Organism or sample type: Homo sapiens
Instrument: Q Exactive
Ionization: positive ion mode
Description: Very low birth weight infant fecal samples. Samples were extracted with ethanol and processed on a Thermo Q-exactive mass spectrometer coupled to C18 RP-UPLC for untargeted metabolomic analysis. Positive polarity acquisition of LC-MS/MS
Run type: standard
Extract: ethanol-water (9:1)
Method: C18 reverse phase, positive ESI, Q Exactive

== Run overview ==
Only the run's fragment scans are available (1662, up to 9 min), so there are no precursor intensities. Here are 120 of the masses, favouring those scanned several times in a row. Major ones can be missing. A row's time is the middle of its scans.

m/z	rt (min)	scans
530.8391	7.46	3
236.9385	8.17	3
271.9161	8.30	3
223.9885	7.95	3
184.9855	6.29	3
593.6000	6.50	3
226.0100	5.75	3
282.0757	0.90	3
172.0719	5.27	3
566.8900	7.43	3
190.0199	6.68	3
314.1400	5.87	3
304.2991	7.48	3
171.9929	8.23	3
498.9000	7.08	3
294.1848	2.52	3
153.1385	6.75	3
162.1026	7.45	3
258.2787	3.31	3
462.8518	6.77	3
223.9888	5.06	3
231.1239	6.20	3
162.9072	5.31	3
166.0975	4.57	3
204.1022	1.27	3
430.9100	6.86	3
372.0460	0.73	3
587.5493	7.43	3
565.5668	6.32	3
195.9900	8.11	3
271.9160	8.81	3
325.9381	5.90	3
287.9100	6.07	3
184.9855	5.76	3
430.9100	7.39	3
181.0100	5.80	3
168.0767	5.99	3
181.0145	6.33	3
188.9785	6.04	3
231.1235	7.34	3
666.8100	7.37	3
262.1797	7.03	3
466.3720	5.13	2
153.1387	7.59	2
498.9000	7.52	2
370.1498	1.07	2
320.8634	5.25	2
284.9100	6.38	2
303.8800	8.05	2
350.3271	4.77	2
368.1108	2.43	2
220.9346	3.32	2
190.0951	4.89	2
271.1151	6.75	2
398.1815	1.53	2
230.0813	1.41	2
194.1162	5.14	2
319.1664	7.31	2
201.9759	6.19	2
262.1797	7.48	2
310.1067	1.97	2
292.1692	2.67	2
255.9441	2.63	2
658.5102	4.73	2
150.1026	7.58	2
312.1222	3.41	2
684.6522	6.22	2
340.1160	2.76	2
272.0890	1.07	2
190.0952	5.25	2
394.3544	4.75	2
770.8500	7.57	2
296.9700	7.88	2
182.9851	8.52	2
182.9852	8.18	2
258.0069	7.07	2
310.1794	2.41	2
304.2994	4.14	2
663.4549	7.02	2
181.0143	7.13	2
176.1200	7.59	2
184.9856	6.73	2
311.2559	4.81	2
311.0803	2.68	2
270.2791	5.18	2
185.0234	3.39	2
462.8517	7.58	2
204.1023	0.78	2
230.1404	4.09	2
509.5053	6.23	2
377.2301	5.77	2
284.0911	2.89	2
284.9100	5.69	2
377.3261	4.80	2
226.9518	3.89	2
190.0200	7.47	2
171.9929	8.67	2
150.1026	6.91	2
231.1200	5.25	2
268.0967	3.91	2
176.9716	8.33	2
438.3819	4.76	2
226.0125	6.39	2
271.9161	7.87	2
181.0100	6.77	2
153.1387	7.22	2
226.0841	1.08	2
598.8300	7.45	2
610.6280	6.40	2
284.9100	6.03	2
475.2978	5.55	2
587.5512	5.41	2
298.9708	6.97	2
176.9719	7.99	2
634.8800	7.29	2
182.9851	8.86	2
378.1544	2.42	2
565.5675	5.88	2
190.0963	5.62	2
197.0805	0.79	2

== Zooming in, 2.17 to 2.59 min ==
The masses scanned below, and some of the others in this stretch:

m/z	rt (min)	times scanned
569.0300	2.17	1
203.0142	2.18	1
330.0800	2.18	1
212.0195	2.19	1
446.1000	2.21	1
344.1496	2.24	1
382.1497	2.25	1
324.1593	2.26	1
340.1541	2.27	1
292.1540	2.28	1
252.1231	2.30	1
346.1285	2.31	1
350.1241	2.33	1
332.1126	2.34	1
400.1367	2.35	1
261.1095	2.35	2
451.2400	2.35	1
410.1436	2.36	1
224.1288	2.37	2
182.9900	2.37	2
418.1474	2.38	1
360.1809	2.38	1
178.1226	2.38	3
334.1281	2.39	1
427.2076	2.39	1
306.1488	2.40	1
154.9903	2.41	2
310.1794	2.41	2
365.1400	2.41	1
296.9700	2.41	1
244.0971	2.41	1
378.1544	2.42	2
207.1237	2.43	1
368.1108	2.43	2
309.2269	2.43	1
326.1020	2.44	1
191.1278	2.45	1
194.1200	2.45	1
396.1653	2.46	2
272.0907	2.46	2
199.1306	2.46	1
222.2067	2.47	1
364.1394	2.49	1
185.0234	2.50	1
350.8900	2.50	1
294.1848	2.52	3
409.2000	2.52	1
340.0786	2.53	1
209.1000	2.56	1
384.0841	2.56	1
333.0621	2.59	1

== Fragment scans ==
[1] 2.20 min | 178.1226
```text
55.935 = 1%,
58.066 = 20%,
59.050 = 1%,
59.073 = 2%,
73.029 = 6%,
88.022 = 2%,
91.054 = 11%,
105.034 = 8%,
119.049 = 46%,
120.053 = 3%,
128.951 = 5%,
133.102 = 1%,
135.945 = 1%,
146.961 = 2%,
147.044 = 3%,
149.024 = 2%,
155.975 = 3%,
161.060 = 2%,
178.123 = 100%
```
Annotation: C11H16NO+; most likely C11H16NO as [M]+. No structure assigned.
Possible structures for C11H16NO [M]+ (probability): trimethyl(phenacyl)azanium, C[N+](C)(C)CC(=O)c1ccccc1 53% | none of these 47%
Assigned peaks: 58.066 C3H8N+ | 91.054 C7H7+ (loss of C4H9NO) | 105.034 C7H5O+ (loss of C4H11N) | 119.049 C8H7O+ (loss of C3H9N) | 178.123 C11H16NO+ precursor

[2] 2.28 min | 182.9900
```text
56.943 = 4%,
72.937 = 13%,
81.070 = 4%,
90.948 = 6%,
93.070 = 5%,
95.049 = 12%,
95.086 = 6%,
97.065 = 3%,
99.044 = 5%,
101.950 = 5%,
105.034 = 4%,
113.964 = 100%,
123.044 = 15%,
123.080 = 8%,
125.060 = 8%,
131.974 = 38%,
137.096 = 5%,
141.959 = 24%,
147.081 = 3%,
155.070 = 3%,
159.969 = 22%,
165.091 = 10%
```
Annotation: Likely inorganic or metal-containing ion. This scan alone may not settle the call.

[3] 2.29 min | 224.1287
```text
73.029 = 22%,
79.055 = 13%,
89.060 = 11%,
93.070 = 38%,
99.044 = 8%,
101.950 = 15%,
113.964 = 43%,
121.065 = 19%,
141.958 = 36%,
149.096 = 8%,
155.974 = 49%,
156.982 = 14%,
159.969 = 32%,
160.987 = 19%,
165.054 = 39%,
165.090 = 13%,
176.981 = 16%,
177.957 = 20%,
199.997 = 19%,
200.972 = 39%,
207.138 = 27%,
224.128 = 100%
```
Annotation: The ion is C12H18NO3+. This scan alone may not settle the call. Some main peaks are unassigned, so the spectrum may be mixed.

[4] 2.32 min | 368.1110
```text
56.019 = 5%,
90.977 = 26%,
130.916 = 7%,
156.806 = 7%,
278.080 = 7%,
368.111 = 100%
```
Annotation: The ion is C18H19NNaO6+. This ion alone may not settle the call.

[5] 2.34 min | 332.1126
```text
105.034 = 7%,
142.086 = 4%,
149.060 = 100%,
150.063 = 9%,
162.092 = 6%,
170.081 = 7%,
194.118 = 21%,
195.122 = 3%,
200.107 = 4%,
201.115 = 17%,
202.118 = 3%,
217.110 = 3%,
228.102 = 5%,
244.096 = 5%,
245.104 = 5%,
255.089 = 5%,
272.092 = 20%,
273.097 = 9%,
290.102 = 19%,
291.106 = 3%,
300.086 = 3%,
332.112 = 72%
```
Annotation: Tentative composition C17H18NO6+. This scan alone may not settle the call.
Assigned peaks: 105.034 C7H5O+ | 142.086 C7H12NO2+ | 149.060 C9H9O2+ | 162.092 C10H12NO+ | 170.081 C8H12NO3+ | 200.107 C13H14NO+ | 201.115 C13H15NO+• | 228.102 C14H14NO2+ | 244.096 C14H14NO3+ (loss of C3H4O3) | 272.092 C15H14NO4+ (loss of C2H4O2) | 290.102 C15H16NO5+ (loss of C2H2O) | 332.112 C17H18NO6+ precursor

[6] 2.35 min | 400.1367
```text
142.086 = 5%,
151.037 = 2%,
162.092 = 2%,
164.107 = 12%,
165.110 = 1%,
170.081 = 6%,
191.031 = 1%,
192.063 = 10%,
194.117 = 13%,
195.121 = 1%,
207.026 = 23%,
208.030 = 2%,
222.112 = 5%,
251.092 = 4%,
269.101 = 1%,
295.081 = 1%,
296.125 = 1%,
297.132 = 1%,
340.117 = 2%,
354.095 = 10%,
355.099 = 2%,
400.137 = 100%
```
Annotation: Tentative composition C19H23NNaO7+. This ion alone may not settle the call.
Assigned peaks: 142.086 C7H12NO2+ | 151.037 C6H8NaO3+ | 162.092 C10H12NO+ | 164.107 C10H14NO+ | 170.081 C8H12NO3+ | 191.031 C8H8NaO4+ | 192.063 C8H11NNaO3+ | 194.117 C11H16NO2+ | 207.026 C8H8NaO5+ | 222.112 C12H16NO3+ | 251.092 C13H15O5+ | 296.125 C16H19NNaO3+ | 340.117 C17H19NNaO5+ (loss of C2H4O2) | 354.095 C17H17NNaO6+ (loss of C2H6O) | 400.137 C19H23NNaO7+ precursor

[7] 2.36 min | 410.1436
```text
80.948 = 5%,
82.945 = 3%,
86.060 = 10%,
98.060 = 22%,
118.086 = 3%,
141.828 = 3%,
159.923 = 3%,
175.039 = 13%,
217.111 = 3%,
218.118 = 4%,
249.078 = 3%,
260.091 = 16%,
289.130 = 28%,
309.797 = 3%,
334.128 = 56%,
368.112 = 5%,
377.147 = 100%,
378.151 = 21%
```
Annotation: Candidate ion formulas, none certain: C19H24NO9+, score 0.67. If C19H24NO9+: fragments: 334.128 C17H20NO6+, 260.091 C14H14NO4+, 175.039 C10H7O3+. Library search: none.

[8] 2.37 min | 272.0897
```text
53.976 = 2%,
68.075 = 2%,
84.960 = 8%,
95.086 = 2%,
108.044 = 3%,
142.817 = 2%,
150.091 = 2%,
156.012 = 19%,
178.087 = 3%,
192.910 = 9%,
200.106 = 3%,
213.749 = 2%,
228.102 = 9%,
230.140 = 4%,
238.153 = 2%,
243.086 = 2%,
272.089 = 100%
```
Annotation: Tentative composition C13H15NNaO4+. This scan alone may not settle the call.

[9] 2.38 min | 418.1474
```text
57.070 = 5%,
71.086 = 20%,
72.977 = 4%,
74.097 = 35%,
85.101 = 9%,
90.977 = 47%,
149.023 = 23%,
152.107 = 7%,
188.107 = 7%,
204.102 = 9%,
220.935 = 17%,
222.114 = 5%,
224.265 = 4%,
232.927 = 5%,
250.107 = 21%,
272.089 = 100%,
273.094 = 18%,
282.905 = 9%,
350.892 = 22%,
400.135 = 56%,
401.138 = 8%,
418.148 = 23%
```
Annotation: Losses from the precursor: C6H10O4 to 272.089. Low-mass fragments fit 85.101 C6H13+, 74.097 C4H12N+, 71.086 C5H11+, 57.070 C4H9+. No formula scored well. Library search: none.

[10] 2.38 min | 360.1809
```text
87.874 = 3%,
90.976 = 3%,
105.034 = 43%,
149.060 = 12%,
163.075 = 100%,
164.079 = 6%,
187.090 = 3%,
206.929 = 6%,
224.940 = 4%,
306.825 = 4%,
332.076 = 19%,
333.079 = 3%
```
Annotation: Tentatively Di(propylene glycol) dibenzoate, CC(COCC(C)OC(=O)c1ccccc1)OC(=O)c1ccccc1 or a related isomer (C20H22O5, [M+NH4]+). Likely class: Benzene and substituted derivatives. This scan alone may not settle the call.
Possible structures for C20H22O5 [M+NH4]+ (probability): Di(propylene glycol) dibenzoate, CC(COCC(C)OC(=O)c1ccccc1)OC(=O)c1ccccc1 42% | 2-(2-benzoyloxypropoxy)propyl benzoate, CC(COC(=O)c1ccccc1)OCC(C)OC(=O)c1ccccc1 14% | 2-(1-benzoyloxypropan-2-yloxy)propyl benzoate, CC(COC(=O)c1ccccc1)OC(C)COC(=O)c1ccccc1 9% | 3-(3-benzoyloxypropoxy)propyl benzoate, O=C(OCCCOCCCOC(=O)c1ccccc1)c1ccccc1 7% | none of these 28%
Assigned peaks: 105.034 C7H5O+ | 149.060 C9H9O2+ | 163.075 C10H11O2+

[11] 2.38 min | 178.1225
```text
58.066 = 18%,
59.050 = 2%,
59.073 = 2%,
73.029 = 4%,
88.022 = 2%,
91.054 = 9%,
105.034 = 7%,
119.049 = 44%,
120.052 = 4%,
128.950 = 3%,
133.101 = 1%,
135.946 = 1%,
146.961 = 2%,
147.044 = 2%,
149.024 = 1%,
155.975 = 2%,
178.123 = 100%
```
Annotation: C11H16NO+; most likely C11H16NO as [M]+. No structure assigned.
Possible structures for C11H16NO [M]+ (probability): trimethyl(phenacyl)azanium, C[N+](C)(C)CC(=O)c1ccccc1 52% | none of these 48%
Assigned peaks: 58.066 C3H8N+ | 91.054 C7H7+ (loss of C4H9NO) | 105.034 C7H5O+ (loss of C4H11N) | 119.049 C8H7O+ (loss of C3H9N) | 178.123 C11H16NO+ precursor

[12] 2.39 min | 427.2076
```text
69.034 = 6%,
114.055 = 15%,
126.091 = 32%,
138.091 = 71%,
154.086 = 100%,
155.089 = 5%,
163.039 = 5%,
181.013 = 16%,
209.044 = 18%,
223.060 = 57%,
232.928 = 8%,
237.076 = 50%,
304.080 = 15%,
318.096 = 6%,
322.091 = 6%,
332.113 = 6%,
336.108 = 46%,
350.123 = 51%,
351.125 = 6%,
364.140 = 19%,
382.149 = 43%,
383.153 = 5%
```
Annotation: Losses from the precursor: C2H7N to 382.149. Low-mass fragments fit 126.091 C7H12NO+, 114.055 C5H8NO2+, 69.034 C4H5O+. Candidate ion formulas, none certain: C20H31N2O8+, score 0.34. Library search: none.

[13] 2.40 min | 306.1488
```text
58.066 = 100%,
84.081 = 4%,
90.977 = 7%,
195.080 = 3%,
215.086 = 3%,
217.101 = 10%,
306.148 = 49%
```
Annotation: Tentative composition C20H20NO2+.
Assigned peaks: 58.066 C3H8N+ | 217.101 C17H13+ (loss of C3H7NO2) | 306.148 C20H20NO2+ precursor

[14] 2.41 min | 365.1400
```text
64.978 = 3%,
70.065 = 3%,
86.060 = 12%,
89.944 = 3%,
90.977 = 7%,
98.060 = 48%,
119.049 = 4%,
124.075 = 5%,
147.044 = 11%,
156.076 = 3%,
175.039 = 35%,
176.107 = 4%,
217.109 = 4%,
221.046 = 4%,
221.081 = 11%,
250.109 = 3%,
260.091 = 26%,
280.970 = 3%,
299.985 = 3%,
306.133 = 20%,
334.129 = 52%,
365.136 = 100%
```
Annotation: Low-mass fragments fit 98.060 C5H8NO+, 86.060 C4H8NO+, 70.065 C4H8N+. No formula scored well. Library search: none.

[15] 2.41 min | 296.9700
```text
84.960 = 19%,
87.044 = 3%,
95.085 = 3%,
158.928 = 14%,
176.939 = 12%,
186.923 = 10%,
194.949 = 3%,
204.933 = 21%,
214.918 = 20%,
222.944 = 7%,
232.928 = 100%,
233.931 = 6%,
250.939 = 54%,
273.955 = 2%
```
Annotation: Likely inorganic or metal-containing ion.

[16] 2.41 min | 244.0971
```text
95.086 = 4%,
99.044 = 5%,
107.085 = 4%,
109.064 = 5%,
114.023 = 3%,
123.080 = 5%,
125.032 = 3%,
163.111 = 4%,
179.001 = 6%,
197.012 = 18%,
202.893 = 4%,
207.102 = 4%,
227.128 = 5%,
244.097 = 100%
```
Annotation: Tentative composition C14H14NO3+. This ion alone may not settle the call.

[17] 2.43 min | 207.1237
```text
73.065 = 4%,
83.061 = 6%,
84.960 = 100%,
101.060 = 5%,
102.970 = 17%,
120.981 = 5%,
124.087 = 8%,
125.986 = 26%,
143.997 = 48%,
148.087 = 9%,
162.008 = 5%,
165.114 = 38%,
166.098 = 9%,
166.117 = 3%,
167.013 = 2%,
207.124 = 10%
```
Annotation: Tentative composition C10H15N4O+. The call may need more than this one scan. Some main peaks are unassigned, so the spectrum may be mixed.

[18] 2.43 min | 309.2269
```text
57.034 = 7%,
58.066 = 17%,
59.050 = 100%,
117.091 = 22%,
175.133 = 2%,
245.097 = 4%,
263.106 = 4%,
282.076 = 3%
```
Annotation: C15H33O6+; most likely C15H32O6 as [M+H]+. No structure assigned. Likely class: Organooxygen compounds. This scan alone may not settle the call.
Assigned peaks: 57.034 C3H5O+ | 59.050 C3H7O+ | 117.091 C6H13O2+

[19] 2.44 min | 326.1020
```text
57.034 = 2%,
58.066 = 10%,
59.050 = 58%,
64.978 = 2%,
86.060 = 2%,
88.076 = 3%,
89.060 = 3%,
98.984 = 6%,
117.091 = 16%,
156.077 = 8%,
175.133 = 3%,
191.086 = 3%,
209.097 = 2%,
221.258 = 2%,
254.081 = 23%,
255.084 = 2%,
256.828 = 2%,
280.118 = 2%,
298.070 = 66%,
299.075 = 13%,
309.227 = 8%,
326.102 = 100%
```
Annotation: C18H16NO5+; most likely C18H15NO5 as [M+H]+. No structure assigned.
Assigned peaks: 58.066 C3H8N+ | 59.050 C3H7O+ | 254.081 C15H12NO3+ (loss of C3H4O2) | 298.070 C16H12NO5+ (loss of C2H4) | 326.102 C18H16NO5+ precursor

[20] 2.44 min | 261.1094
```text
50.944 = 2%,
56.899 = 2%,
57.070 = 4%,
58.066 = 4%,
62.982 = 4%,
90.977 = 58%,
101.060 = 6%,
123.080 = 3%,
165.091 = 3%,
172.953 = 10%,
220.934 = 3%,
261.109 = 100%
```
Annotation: The ion is C13H18NaO4+. This ion alone may not settle the call.

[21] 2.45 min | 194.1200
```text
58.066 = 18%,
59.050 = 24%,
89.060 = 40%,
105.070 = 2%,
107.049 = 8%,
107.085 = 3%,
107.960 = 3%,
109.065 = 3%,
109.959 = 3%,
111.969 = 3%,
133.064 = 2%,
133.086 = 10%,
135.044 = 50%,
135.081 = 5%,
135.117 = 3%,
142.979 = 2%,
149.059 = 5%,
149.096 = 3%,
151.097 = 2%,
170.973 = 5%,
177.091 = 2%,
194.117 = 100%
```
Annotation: C11H16NO2+; most likely C11H15NO2 as [M+H]+. No structure assigned.
Assigned peaks: 58.066 C3H8N+ | 59.050 C3H7O+ | 105.070 C8H9+ (loss of C3H7NO2) | 107.049 C7H7O+ (loss of C4H9NO) | 107.085 C8H11+ (loss of C3H5NO2) | 109.065 C7H9O+ (loss of C4H7NO) | 133.064 C9H9O+ (loss of C2H7NO) | 135.044 C8H7O2+ (loss of C3H9N) | 135.081 C9H11O+ (loss of C2H5NO) | 135.117 C10H15+ (loss of CHNO2) | 149.059 C9H9O2+ (loss of C2H7N) | 149.096 C10H13O+ (loss of CH3NO) | 177.091 C11H13O2+ (loss of NH3) | 194.117 C11H16NO2+ precursor

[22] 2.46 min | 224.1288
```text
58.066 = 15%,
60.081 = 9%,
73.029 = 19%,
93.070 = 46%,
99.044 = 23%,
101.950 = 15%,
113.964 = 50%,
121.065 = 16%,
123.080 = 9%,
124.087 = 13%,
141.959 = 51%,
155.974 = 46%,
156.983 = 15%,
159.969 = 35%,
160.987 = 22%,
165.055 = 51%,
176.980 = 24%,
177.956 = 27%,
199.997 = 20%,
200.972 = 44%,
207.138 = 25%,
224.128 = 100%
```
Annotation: Tentative composition C12H18NO3+. Some main peaks are unassigned, so the spectrum may be mixed.

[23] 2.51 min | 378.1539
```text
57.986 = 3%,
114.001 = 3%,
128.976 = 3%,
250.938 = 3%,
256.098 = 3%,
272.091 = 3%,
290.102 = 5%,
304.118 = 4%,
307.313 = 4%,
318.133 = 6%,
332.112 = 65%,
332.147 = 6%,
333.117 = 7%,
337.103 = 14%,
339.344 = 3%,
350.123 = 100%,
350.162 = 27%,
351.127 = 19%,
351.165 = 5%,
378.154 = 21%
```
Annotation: Tentative composition C19H24NO7+. This scan alone may not settle the call.
Assigned peaks: 290.102 C15H16NO5+ (loss of C4H8O2) | 304.118 C16H18NO5+ (loss of C3H6O2) | 318.133 C17H20NO5+ (loss of C2H4O2) | 332.112 C17H18NO6+ (loss of C2H6O) | 350.123 C17H20NO7+ (loss of C2H4) | 378.154 C19H24NO7+ precursor

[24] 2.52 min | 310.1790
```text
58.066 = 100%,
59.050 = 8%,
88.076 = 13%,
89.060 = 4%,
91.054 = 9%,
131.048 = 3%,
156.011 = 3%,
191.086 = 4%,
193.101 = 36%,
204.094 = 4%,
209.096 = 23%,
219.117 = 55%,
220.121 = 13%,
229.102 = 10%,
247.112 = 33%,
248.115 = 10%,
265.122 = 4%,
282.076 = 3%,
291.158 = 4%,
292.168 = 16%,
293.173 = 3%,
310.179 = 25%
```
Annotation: Tentative composition C20H24NO2+.
Assigned peaks: 58.066 C3H8N+ | 59.050 C3H7O+ | 88.076 C4H10NO+ | 91.054 C7H7+ | 193.101 C15H13+ | 209.096 C15H13O+ | 219.117 C17H15+ (loss of C3H9NO2) | 229.102 C18H13+ | 247.112 C18H15O+ | 310.179 C20H24NO2+ precursor

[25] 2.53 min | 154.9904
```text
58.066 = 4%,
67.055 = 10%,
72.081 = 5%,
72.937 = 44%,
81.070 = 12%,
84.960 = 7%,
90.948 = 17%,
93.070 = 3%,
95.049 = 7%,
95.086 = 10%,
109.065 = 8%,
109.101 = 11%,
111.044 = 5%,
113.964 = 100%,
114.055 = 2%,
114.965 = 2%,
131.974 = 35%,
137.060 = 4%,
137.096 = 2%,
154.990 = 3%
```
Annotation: Probably not a sample metabolite as such: iron adduct ion, FeC4H7N2O+.

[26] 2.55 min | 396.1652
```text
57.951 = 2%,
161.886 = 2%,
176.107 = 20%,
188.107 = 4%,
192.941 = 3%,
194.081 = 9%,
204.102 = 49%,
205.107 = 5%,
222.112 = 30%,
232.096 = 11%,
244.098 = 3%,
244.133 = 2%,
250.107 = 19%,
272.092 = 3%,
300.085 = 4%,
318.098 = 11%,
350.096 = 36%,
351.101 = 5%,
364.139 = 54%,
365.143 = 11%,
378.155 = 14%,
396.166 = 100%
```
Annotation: Tentative composition C19H26NO8+. This ion alone may not settle the call.
Assigned peaks: 176.107 C11H14NO+ | 188.107 C12H14NO+ | 194.081 C10H12NO3+ | 204.102 C12H14NO2+ | 222.112 C12H16NO3+ | 232.096 C13H14NO3+ | 244.098 C14H14NO3+ | 244.133 C15H18NO2+ | 250.107 C13H16NO4+ | 318.098 C16H16NO6+ | 364.139 C18H22NO7+ (loss of CH4O) | 378.155 C19H24NO7+ (loss of H2O) | 396.166 C19H26NO8+ precursor

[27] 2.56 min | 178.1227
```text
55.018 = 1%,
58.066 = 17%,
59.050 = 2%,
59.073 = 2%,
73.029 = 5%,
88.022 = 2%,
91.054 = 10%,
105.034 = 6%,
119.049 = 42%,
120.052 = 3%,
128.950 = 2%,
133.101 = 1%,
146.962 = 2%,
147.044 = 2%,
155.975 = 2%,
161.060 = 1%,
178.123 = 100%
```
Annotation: C11H16NO+; most likely C11H16NO as [M]+. No structure assigned.
Possible structures for C11H16NO [M]+ (probability): trimethyl(phenacyl)azanium, C[N+](C)(C)CC(=O)c1ccccc1 52% | none of these 48%
Assigned peaks: 58.066 C3H8N+ | 59.050 C3H7O+ | 91.054 C7H7+ (loss of C4H9NO) | 105.034 C7H5O+ (loss of C4H11N) | 119.049 C8H7O+ (loss of C3H9N) | 178.123 C11H16NO+ precursor

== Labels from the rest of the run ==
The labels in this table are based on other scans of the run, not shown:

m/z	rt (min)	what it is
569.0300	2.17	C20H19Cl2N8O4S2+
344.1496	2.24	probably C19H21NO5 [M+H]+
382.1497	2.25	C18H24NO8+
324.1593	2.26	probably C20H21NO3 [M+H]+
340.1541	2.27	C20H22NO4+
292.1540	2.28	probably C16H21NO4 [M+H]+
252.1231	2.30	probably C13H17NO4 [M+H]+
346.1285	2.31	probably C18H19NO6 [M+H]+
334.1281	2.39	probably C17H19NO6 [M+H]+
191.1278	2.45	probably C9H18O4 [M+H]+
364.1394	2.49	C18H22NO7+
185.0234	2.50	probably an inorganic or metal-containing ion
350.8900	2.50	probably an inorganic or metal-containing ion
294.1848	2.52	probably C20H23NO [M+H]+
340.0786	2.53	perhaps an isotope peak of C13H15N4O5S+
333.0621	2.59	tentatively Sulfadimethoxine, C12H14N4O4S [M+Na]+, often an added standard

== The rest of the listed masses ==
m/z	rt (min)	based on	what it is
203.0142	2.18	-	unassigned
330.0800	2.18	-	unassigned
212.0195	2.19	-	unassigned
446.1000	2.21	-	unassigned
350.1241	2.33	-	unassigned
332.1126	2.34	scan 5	tentatively C17H18NO6+
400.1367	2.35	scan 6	tentatively C19H23NNaO7+
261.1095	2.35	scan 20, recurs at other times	probably C13H18NaO4+ (perhaps background, or a peak's tail)
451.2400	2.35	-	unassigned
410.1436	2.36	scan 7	unassigned
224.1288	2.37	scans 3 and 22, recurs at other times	probably C12H18NO3+ (the spectrum may be mixed) (perhaps background, or a peak's tail)
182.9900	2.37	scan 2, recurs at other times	probably an inorganic or metal-containing ion (perhaps background, or a peak's tail)
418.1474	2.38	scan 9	unassigned
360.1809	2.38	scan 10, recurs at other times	tentatively Di(propylene glycol) dibenzoate or an isomer, C20H22O5 [M+NH4]+, usually a lab contaminant (perhaps background, or a peak's tail)
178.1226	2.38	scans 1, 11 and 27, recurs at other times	probably C11H16NO [M]+ (perhaps background, or a peak's tail)
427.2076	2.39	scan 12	unassigned
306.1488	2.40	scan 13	tentatively C20H20NO2+
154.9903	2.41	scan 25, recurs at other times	probably an iron adduct ion (perhaps background, or a peak's tail)
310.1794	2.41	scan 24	tentatively C20H24NO2+
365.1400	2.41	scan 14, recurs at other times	unassigned (perhaps background, or a peak's tail)
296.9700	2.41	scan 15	probably an inorganic or metal-containing ion
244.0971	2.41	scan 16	tentatively C14H14NO3+
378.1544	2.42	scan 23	tentatively C19H24NO7+
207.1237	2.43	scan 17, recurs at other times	tentatively C10H15N4O+ (the spectrum may be mixed) (perhaps background, or a peak's tail)
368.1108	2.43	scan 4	probably C18H19NNaO6+
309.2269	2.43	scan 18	probably C15H32O6 [M+H]+
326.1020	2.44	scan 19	probably C18H15NO5 [M+H]+
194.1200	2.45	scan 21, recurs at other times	probably C11H15NO2 [M+H]+ (perhaps background, or a peak's tail)
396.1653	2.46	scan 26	tentatively C19H26NO8+
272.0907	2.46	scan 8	tentatively C13H15NNaO4+
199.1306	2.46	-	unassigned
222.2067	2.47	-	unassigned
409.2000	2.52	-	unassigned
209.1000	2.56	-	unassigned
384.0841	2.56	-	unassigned